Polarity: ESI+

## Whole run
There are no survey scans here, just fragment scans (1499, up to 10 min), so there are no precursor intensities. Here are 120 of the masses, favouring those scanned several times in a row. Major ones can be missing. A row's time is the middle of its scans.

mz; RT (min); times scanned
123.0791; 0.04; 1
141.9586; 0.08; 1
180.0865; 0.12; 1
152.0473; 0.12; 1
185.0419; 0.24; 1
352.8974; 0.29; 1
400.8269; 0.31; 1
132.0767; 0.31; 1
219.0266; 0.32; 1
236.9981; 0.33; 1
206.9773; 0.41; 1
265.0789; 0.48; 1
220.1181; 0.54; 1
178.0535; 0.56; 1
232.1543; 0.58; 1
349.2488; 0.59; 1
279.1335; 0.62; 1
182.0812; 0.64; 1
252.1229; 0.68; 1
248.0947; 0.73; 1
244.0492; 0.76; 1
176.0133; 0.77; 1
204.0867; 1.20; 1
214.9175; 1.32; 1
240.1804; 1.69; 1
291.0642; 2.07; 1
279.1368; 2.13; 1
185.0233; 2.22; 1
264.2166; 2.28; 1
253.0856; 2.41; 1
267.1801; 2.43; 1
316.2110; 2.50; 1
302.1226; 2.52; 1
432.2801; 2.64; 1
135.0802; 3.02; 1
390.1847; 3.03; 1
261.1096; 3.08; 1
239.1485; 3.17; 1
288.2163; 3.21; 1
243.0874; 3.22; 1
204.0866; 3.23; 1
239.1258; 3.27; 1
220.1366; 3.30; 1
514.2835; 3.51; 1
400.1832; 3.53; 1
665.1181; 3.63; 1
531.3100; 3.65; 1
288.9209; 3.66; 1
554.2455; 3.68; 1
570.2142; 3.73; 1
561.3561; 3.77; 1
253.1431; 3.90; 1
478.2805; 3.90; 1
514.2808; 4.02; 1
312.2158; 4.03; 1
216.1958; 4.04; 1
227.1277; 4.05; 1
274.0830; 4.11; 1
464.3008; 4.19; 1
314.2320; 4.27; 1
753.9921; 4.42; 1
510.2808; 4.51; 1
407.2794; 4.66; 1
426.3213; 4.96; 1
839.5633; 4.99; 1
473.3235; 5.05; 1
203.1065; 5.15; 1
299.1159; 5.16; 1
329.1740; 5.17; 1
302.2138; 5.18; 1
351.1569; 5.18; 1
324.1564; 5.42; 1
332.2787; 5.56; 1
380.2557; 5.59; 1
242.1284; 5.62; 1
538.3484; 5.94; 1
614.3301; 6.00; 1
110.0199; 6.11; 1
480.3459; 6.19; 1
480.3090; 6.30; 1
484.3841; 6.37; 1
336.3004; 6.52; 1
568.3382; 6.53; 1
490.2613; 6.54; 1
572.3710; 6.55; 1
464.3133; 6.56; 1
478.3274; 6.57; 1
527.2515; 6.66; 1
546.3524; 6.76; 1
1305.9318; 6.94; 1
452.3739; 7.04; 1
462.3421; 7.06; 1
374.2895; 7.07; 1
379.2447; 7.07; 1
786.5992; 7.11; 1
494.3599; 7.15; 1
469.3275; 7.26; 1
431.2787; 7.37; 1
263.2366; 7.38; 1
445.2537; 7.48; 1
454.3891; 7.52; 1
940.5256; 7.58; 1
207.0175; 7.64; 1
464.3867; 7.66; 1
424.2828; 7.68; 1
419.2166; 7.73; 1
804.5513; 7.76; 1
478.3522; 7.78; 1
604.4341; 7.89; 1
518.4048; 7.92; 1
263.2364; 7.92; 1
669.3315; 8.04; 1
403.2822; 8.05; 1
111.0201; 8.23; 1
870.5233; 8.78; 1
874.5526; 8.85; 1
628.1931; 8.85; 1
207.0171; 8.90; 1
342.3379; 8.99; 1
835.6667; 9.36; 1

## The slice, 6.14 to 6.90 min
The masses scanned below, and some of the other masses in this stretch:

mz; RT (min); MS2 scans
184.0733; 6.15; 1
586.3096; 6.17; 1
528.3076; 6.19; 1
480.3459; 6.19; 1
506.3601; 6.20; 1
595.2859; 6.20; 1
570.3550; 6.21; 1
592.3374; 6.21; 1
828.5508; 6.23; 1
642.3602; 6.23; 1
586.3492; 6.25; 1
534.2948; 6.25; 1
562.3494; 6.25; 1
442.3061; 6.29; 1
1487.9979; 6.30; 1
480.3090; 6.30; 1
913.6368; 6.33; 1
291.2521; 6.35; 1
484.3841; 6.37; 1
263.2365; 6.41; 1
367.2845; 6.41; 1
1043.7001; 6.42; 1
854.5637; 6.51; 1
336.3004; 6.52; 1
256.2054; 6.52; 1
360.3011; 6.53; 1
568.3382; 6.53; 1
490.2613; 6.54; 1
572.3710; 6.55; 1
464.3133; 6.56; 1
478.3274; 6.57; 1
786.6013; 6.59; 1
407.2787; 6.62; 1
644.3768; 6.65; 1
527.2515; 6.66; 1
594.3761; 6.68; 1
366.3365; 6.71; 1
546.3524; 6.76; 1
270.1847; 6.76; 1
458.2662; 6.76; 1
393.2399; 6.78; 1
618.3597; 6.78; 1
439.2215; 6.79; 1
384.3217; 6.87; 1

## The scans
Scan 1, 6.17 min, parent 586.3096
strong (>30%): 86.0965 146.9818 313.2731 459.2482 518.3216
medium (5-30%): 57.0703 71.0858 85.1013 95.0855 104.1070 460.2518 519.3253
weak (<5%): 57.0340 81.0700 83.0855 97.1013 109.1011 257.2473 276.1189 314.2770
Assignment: By mass alone: 104.1070 C5H14NO+, 95.0855 C7H11+, 86.0965 C5H12N+, 85.1013 C6H13+, 71.0858 C5H11+, 57.0703 C4H9+. Formula: undetermined. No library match.

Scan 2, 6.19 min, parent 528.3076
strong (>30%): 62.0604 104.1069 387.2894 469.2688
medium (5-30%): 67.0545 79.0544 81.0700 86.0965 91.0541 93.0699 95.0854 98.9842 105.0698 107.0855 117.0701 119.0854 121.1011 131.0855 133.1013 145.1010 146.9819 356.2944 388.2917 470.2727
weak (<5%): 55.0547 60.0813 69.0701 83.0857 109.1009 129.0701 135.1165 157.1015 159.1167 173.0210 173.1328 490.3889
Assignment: Tentatively the lipid LPE 22:5 (C27H46NO7P, [M+H]+).
Annotated peaks: m/z 62.0604 C2H8NO+; m/z 67.0545 C5H7+; m/z 69.0701 C5H9+; m/z 79.0544 C6H7+; m/z 81.0700 C6H9+; m/z 86.0965 C5H12N+; m/z 91.0541 C7H7+; m/z 93.0699 C7H9+; m/z 95.0854 C7H11+; m/z 98.9842 H4O4P+; m/z 104.1069 C5H14NO+; m/z 105.0698 C8H9+; m/z 107.0855 C8H11+; m/z 117.0701 C9H9+; m/z 119.0854 C9H11+; m/z 121.1011 C9H13+; m/z 131.0855 C10H11+; m/z 133.1013 C10H13+; m/z 145.1010 C11H13+; m/z 173.0210 C3H10O6P+; m/z 356.2944 C24H38NO+; m/z 387.2894 C25H39O3+

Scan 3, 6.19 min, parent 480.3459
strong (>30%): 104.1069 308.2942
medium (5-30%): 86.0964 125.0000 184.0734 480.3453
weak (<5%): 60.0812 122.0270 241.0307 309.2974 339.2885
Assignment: Ion C24H51NO6P+, likely [M+H]+ of C24H50NO6P; structure open. Likely class: Glycerophospholipids.
Annotated peaks: m/z 86.0964 C5H12N+; m/z 104.1069 C5H14NO+; m/z 125.0000 C2H6O4P+; m/z 184.0734 C5H15NO4P+; m/z 308.2942 C20H38NO+; m/z 480.3453 precursor

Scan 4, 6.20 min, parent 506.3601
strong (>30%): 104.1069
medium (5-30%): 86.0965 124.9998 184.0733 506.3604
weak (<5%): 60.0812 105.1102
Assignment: Probably LPC O-18:2, C26H52NO6P, as [M+H]+.
Annotated peaks: m/z 86.0965 C5H12N+; m/z 104.1069 C5H14NO+; m/z 124.9998 C2H6O4P+; m/z 184.0733 C5H15NO4P+; m/z 506.3604 precursor

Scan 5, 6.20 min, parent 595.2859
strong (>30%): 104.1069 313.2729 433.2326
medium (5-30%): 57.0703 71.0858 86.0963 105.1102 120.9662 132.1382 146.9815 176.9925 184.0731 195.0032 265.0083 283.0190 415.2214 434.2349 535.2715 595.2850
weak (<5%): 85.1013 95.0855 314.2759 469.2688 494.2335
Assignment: Tentatively the lipid LPI 16:0 (C25H49O12P, [M+Na]+).
Annotated peaks: m/z 57.0703 C4H9+; m/z 71.0858 C5H11+; m/z 95.0855 C7H11+; m/z 146.9815 C2H5NaO4P+; m/z 176.9925 C3H7NaO5P+; m/z 195.0032 C3H9NaO6P+; m/z 265.0083 C6H11NaO8P+; m/z 283.0190 C6H13NaO9P+; m/z 313.2729 C19H37O3+; m/z 415.2214 C19H37NaO6P+; m/z 433.2326 C19H39NaO7P+; m/z 595.2850 precursor

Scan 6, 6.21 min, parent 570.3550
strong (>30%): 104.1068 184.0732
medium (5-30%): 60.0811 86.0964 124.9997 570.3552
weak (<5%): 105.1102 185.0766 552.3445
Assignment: Level 3: LPC 22:5 | C30H52NO7P | [M+H]+.
Annotated peaks: m/z 60.0811 C3H10N+; m/z 86.0964 C5H12N+; m/z 104.1068 C5H14NO+; m/z 124.9997 C2H6O4P+; m/z 184.0732 C5H15NO4P+; m/z 570.3552 precursor

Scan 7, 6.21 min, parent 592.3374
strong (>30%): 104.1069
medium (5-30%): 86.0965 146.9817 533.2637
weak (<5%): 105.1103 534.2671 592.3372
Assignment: Appears at about the same time as scan 6, and together they fit one molecule, C30H52NO7P, as [M+H]+ there and [M+Na]+ here. Tentatively the lipid LPC 22:5 (C30H52NO7P, [M+Na]+).
Annotated peaks: m/z 86.0965 C5H12N+; m/z 104.1069 C5H14NO+; m/z 146.9817 C2H5NaO4P+; m/z 533.2637 C27H43NaO7P+ (C3H9N lost); m/z 592.3372 precursor

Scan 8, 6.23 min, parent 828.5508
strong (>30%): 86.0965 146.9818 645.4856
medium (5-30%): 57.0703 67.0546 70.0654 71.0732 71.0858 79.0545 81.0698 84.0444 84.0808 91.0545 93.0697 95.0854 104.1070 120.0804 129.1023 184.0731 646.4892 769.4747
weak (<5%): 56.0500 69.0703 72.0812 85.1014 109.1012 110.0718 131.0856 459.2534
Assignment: Ion C46H80NNaO8P+, likely [M+Na]+ of C46H80NO8P; structure open. Likely class: Glycerophospholipids.
Annotated peaks: m/z 57.0703 C4H9+; m/z 67.0546 C5H7+; m/z 70.0654 C4H8N+; m/z 71.0858 C5H11+; m/z 72.0812 C4H10N+; m/z 79.0545 C6H7+; m/z 81.0698 C6H9+; m/z 84.0444 C4H6NO+; m/z 84.0808 C5H10N+; m/z 86.0965 C5H12N+; m/z 91.0545 C7H7+; m/z 93.0697 C7H9+; m/z 95.0854 C7H11+; m/z 104.1070 C5H14NO+; m/z 120.0804 C8H10N+; m/z 146.9818 C2H5NaO4P+; m/z 769.4747 C43H71NaO8P+ (C3H9N lost)

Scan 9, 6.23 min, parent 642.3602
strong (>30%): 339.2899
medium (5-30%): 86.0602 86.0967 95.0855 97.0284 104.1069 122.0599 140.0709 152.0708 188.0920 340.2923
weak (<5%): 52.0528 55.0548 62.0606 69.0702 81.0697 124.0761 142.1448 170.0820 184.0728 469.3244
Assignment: By mass alone: 152.0708 C8H10NO2+, 140.0709 C7H10NO2+, 122.0599 C7H8NO+, 104.1069 C5H14NO+, 97.0284 C5H5O2+, 95.0855 C7H11+, 86.0967 C5H12N+, 86.0602 C4H8NO+. Formula: undetermined. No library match.

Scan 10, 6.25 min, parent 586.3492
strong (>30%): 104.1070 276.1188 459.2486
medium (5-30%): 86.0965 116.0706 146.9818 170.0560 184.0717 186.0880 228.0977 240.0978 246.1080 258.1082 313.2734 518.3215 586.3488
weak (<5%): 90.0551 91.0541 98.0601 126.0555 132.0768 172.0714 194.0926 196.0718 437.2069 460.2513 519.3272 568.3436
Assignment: By mass alone: 170.0560 C6H8N3O3+, 116.0706 C5H10NO2+, 104.1070 C5H14NO+, 86.0965 C5H12N+. Tentative formulas, best first: C32H48N3O7+, score 0.19. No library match.

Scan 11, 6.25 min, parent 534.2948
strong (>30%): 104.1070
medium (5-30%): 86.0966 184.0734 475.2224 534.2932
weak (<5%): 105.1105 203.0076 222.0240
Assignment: Probably LPC 16:0, C24H50NO7P, as [M+K]+.
Annotated peaks: m/z 86.0966 C5H12N+; m/z 104.1070 C5H14NO+; m/z 475.2224 C21H41KO7P+ (C3H9N lost); m/z 534.2932 precursor

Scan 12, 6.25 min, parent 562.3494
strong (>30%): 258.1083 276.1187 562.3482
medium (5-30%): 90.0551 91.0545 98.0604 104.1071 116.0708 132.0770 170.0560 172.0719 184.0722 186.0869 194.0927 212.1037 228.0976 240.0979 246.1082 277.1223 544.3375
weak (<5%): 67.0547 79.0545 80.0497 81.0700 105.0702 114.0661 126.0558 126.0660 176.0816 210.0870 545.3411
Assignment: Composition C28H53NO8P+; not identified further. A better scan would help confirm this.

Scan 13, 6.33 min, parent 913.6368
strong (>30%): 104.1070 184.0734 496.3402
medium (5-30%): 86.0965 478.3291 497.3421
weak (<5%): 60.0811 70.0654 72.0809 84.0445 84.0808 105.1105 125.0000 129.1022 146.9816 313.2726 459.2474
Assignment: By mass alone: 104.1070 C5H14NO+, 86.0965 C5H12N+. Formula: undetermined. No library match.

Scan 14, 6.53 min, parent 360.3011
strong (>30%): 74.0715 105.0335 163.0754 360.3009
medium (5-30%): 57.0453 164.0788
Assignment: By mass alone: 74.0715 C2H8N3+, 57.0453 C2H5N2+. Formula: undetermined. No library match.

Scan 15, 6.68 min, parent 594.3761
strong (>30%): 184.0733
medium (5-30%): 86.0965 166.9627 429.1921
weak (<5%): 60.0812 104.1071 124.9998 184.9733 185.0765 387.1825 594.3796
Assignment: Tentatively the lipid PC 21:1;O (C29H56NO9P, [M+H]+).
Annotated peaks: m/z 86.0965 C5H12N+; m/z 184.0733 C5H15NO4P+; m/z 594.3796 precursor

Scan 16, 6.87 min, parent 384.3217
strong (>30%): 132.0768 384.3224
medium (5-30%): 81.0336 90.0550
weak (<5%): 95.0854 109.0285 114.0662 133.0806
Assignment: Ion formula probably C21H42N3O3+. Likely class: Fatty Acyls.
Annotated peaks: m/z 81.0336 C5H5O+; m/z 90.0550 C3H8NO2+; m/z 109.0285 C6H5O2+; m/z 114.0662 C4H8N3O+; m/z 132.0768 C4H10N3O2+; m/z 384.3224 precursor

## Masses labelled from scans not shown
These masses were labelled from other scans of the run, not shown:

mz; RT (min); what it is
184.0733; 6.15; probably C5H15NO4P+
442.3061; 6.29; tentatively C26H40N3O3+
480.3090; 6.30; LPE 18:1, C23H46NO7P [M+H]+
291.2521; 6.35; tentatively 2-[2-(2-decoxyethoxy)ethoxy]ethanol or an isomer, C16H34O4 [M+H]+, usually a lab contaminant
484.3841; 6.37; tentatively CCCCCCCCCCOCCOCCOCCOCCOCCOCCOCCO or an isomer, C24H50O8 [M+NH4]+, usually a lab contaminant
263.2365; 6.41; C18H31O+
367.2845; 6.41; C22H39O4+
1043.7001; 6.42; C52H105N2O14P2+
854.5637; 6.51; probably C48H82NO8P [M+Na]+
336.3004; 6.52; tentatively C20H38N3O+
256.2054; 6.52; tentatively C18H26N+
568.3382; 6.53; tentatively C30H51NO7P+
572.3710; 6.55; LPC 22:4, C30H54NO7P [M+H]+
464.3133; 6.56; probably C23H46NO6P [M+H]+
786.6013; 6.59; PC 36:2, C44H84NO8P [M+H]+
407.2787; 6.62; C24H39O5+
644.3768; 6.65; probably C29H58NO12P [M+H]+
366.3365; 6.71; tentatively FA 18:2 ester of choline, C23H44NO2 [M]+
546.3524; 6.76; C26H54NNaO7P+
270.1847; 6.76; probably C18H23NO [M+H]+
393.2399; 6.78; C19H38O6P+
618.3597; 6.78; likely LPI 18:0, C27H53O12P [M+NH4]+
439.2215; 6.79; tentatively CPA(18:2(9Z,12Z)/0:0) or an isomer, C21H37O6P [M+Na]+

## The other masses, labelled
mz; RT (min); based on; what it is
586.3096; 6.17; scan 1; no label
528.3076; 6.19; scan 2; tentatively LPE 22:5, C27H46NO7P [M+H]+
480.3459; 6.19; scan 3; probably C24H50NO6P [M+H]+
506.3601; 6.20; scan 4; likely LPC O-18:2, C26H52NO6P [M+H]+
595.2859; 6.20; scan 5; tentatively LPI 16:0, C25H49O12P [M+Na]+
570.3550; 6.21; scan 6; LPC 22:5, C30H52NO7P [M+H]+
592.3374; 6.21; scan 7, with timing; probably [M+Na]+ of the molecule that gives 570.3550 (LPC 22:5)
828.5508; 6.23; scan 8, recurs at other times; probably C46H80NO8P [M+Na]+ (perhaps background, or a peak's tail)
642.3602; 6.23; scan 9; no label
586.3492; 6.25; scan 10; no label
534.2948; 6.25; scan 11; likely LPC 16:0, C24H50NO7P [M+K]+
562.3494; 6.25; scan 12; probably C28H53NO8P+
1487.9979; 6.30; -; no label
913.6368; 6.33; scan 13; no label
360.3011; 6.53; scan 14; no label
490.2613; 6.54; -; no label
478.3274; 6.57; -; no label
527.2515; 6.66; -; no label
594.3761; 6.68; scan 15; tentatively PC 21:1;O, C29H56NO9P [M+H]+
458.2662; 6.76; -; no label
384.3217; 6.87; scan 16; tentatively C21H42N3O3+

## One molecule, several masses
- At 6.21 min, 2 masses probably come from one molecule, LPC 22:5 (C30H52NO7P): 570.3550 [M+H]+ and 592.3374 [M+Na]+.